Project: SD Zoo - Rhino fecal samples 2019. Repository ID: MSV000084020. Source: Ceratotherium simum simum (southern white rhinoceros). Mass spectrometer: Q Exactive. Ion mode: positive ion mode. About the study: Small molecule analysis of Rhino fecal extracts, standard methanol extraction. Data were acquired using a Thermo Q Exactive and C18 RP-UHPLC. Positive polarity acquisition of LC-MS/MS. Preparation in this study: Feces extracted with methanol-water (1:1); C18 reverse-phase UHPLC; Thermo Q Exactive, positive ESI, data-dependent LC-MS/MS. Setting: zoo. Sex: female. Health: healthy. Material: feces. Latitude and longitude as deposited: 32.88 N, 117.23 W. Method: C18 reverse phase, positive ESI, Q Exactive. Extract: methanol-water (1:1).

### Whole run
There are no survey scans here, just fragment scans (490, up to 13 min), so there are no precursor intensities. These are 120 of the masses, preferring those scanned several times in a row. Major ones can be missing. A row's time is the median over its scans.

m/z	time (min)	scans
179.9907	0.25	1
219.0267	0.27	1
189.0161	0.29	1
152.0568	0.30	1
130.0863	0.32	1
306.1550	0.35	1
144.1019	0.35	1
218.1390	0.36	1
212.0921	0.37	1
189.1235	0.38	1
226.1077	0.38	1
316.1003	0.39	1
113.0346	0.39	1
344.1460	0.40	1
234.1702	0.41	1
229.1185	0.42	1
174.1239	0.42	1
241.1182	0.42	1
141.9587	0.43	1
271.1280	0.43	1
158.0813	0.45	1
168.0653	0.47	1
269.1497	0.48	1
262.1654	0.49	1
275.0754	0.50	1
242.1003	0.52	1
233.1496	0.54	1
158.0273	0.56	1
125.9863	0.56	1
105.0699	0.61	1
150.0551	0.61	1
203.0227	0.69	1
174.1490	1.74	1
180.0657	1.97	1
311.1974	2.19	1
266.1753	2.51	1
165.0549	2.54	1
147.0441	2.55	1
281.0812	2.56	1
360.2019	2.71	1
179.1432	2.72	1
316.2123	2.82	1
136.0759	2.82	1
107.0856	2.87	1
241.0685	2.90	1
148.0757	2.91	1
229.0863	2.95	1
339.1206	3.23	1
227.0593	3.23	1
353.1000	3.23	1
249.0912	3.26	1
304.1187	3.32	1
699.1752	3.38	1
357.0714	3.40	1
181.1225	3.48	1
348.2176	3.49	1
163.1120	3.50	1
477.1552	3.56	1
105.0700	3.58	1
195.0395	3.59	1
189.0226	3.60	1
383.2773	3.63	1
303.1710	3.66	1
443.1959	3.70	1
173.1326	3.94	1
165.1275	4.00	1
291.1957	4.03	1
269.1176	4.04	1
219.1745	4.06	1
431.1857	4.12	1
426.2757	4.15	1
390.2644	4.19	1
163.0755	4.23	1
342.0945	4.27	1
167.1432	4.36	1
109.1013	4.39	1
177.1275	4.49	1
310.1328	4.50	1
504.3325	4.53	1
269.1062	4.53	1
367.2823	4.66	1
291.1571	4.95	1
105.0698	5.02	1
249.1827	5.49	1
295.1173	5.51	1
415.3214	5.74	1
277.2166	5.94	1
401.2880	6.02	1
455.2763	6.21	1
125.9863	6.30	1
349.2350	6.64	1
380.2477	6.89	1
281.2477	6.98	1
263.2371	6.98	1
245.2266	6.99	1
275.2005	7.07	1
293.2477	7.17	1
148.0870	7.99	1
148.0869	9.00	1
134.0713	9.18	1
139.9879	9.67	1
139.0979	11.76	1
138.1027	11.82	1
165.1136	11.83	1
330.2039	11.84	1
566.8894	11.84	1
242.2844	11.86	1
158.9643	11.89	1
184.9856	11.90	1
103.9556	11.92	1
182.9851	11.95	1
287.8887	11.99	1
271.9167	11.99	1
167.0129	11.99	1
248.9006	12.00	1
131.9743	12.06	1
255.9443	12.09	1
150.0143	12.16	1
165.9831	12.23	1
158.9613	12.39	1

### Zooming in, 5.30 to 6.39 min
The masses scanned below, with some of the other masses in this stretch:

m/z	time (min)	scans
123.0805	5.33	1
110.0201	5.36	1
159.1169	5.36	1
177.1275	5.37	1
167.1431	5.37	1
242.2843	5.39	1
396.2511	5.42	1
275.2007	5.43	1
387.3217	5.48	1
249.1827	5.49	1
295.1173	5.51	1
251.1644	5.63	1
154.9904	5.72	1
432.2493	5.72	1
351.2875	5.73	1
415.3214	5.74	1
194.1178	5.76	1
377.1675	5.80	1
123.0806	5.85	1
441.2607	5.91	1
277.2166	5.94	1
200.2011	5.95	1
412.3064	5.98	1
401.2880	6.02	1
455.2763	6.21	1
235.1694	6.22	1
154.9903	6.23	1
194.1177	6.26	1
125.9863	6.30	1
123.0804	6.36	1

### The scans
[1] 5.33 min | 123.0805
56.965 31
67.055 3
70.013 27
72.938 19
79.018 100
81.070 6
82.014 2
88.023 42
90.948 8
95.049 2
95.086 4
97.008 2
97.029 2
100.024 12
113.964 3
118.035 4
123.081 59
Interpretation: Ion C8H11O+, likely [M+H]+ of C8H10O; structure open.

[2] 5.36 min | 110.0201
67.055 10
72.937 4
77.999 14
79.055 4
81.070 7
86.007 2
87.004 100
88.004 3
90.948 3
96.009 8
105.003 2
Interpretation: Not annotated.

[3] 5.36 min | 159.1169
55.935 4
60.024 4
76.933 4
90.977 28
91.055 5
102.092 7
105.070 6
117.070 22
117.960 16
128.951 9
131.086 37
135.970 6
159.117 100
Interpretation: The ion is C12H15+. A better scan would help confirm this.

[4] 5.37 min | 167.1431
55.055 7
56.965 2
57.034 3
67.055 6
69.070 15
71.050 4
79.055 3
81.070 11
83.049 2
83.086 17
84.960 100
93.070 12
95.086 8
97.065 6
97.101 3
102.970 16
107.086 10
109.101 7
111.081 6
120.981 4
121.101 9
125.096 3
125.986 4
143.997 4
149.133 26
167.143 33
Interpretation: The ion is C11H19O+. Much of the strong signal is not assigned to this ion.

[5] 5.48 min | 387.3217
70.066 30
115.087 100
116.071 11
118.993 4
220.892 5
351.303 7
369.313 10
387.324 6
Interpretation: Tentatively 3-hydroxyhexadecanoyl ornithine, CCCCCCCCCCCCCC(O)CC(=O)NC(CCCN)C(=O)O or a related isomer (C21H42N2O4, [M+H]+). Confidence 0.56.
Fragment ions:
- 387.324 precursor
- 116.071 C5H10NO2+
- 115.087 C5H11N2O+
- 70.066 C4H8N+

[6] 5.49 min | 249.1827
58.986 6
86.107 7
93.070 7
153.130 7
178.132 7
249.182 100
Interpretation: Tentative composition C14H26NaO2+.

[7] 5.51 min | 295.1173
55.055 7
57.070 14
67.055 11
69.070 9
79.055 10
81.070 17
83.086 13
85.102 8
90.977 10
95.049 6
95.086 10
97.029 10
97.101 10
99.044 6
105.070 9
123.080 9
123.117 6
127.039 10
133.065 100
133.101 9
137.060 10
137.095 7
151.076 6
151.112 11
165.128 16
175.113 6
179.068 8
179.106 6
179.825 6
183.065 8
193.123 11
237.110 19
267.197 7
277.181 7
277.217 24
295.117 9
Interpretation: Tentative composition C15H19O6+. Confidence 0.79.
Fragment ions:
- 295.117 precursor
- 193.123 C12H17O2+
- 183.065 C9H11O4+
- 179.106 C11H15O2+
- 175.113 C12H15O+
- 165.128 C11H17O+
- 151.112 C10H15O+
- 151.076 C9H11O2+
- 137.095 C9H13O+
- 137.060 C8H9O2+
- 133.101 C10H13+
- 133.065 C9H9O+
- 127.039 C6H7O3+
- 123.117 C9H15+
- 123.080 C8H11O+
- 105.070 C8H9+
- 99.044 C5H7O2+
- 97.101 C7H13+
- 97.029 C5H5O2+
- 95.086 C7H11+
- 95.049 C6H7O+
- 85.102 C6H13+
- 83.086 C6H11+
- 81.070 C6H9+
- 79.055 C6H7+
- 69.070 C5H9+
- 67.055 C5H7+
- 57.070 C4H9+
- 55.055 C4H7+

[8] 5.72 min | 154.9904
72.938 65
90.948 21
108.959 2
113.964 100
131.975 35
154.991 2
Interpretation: Likely inorganic or metal-containing ion. Confidence 0.80.

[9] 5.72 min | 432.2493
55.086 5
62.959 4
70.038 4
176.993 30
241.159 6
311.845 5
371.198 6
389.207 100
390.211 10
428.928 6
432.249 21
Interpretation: Probably LPE O-14:1, C19H40NO6P, as [M+Na]+. Confidence 0.86.
Fragment ions:
- 432.249 precursor
- 389.207 C17H35NaO6P+ (C2H5N lost)
- 241.159 C17H21O+
- 176.993 C3H7NaO5P+

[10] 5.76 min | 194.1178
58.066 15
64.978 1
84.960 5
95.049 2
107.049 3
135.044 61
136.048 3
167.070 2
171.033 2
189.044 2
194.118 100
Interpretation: [M]+ of C11H16NO2; best candidate, uncertain: (4-carboxyphenyl)methyl-trimethylazanium, C[N+](C)(C)Cc1ccc(C(=O)O)cc1. Confidence 0.56.
Fragment ions:
- 194.118 precursor
- 135.044 C8H7O2+ (C3H9N lost)
- 107.049 C7H7O+ (C4H9NO lost)
- 58.066 C3H8N+
Candidates for C11H16NO2 [M]+, with the chance of each:
- (4-carboxyphenyl)methyl-trimethylazanium, C[N+](C)(C)Cc1ccc(C(=O)O)cc1, p=0.56
- (3-carboxyphenyl)methyl-trimethylazanium, C[N+](C)(C)Cc1cccc(C(=O)O)c1, p=0.06
- something else, p=0.38

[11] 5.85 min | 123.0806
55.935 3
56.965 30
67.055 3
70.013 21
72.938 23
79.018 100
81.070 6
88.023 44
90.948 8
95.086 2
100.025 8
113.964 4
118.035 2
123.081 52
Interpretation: Ion C8H11O+, likely [M+H]+ of C8H10O; structure open.

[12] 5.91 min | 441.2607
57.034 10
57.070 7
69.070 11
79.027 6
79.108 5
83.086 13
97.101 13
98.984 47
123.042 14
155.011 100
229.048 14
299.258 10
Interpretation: A weak lead: LPG O-14:1, C20H41O8P, [M+H]+. Confidence 0.62.
Fragment ions:
- 299.258 C18H35O3+
- 229.048 C6H14O7P+
- 155.011 C3H8O5P+
- 98.984 H4O4P+
- 97.101 C7H13+
- 83.086 C6H11+
- 69.070 C5H9+
- 57.070 C4H9+
- 57.034 C3H5O+

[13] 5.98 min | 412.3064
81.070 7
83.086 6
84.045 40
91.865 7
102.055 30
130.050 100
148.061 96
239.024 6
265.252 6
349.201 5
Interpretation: A weak lead: FA 18:1 amide of glutamic acid, C23H41NO5, [M+H]+. Confidence 0.52.
Fragment ions:
- 265.252 C18H33O+
- 148.061 C5H10NO4+
- 130.050 C5H8NO3+
- 102.055 C4H8NO2+
- 84.045 C4H6NO+
- 83.086 C6H11+
- 81.070 C6H9+

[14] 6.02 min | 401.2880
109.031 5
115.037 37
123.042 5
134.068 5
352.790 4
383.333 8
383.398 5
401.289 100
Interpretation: Ion C20H42NaO6+, likely [M+Na]+ of C20H42O6; structure open. A better scan would help confirm this. Confidence 0.80.
Fragment ions:
- 401.289 precursor
- 115.037 C3H8NaO3+

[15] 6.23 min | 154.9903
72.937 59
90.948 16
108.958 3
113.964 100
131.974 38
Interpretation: Likely inorganic or metal-containing ion. Confidence 0.80.

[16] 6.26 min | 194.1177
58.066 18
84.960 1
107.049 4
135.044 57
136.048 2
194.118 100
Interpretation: [M]+ of C11H16NO2; best candidate, uncertain: (4-carboxyphenyl)methyl-trimethylazanium, C[N+](C)(C)Cc1ccc(C(=O)O)cc1. Confidence 0.58.
Fragment ions:
- 194.118 precursor
- 135.044 C8H7O2+ (C3H9N lost)
- 107.049 C7H7O+ (C4H9NO lost)
- 58.066 C3H8N+
Candidates for C11H16NO2 [M]+, with the chance of each:
- (4-carboxyphenyl)methyl-trimethylazanium, C[N+](C)(C)Cc1ccc(C(=O)O)cc1, p=0.58
- (3-carboxyphenyl)methyl-trimethylazanium, C[N+](C)(C)Cc1cccc(C(=O)O)c1, p=0.06
- something else, p=0.36

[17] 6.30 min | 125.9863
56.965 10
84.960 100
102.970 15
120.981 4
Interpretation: Reads as calcium adduct ion (CaC3H4NO2+). Confidence 0.65.

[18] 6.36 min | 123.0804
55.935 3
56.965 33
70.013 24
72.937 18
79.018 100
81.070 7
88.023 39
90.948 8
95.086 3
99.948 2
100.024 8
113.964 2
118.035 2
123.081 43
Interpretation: Ion C8H11O+, likely [M+H]+ of C8H10O; structure open.

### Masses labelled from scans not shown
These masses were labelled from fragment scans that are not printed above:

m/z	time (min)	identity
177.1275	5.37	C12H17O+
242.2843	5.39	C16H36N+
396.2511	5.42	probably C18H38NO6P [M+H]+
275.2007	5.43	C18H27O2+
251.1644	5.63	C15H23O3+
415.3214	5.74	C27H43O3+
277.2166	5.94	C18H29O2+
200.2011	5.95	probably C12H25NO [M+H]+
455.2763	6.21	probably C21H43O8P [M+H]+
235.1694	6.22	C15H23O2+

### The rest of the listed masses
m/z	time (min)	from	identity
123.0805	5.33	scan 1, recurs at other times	probably C8H10O [M+H]+ (perhaps background, or a peak's tail)
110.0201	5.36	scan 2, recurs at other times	unassigned (perhaps background, or a peak's tail)
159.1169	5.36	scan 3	probably C12H15+
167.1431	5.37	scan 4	probably C11H19O+ (the spectrum may be mixed)
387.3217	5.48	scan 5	tentatively 3-hydroxyhexadecanoyl ornithine or an isomer, C21H42N2O4 [M+H]+
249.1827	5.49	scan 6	tentatively C14H26NaO2+
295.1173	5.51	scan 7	tentatively C15H19O6+
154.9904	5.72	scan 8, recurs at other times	probably an inorganic or metal-containing ion (perhaps background, or a peak's tail)
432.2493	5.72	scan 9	likely LPE O-14:1, C19H40NO6P [M+Na]+
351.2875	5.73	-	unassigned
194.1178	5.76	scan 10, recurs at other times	tentatively (4-carboxyphenyl)methyl-trimethylazanium, C11H16NO2 [M]+, usually a lab contaminant (perhaps background, or a peak's tail)
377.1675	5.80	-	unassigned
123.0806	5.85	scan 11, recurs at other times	probably C8H10O [M+H]+ (perhaps background, or a peak's tail)
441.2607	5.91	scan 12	tentatively LPG O-14:1, C20H41O8P [M+H]+
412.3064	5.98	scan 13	tentatively FA 18:1 amide of glutamic acid, C23H41NO5 [M+H]+
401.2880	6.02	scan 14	probably C20H42O6 [M+Na]+
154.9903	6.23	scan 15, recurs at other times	probably an inorganic or metal-containing ion (perhaps background, or a peak's tail)
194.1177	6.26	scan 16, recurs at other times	tentatively (4-carboxyphenyl)methyl-trimethylazanium, C11H16NO2 [M]+, usually a lab contaminant (perhaps background, or a peak's tail)
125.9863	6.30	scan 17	probably a calcium adduct ion
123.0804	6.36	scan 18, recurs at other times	probably C8H10O [M+H]+ (perhaps background, or a peak's tail)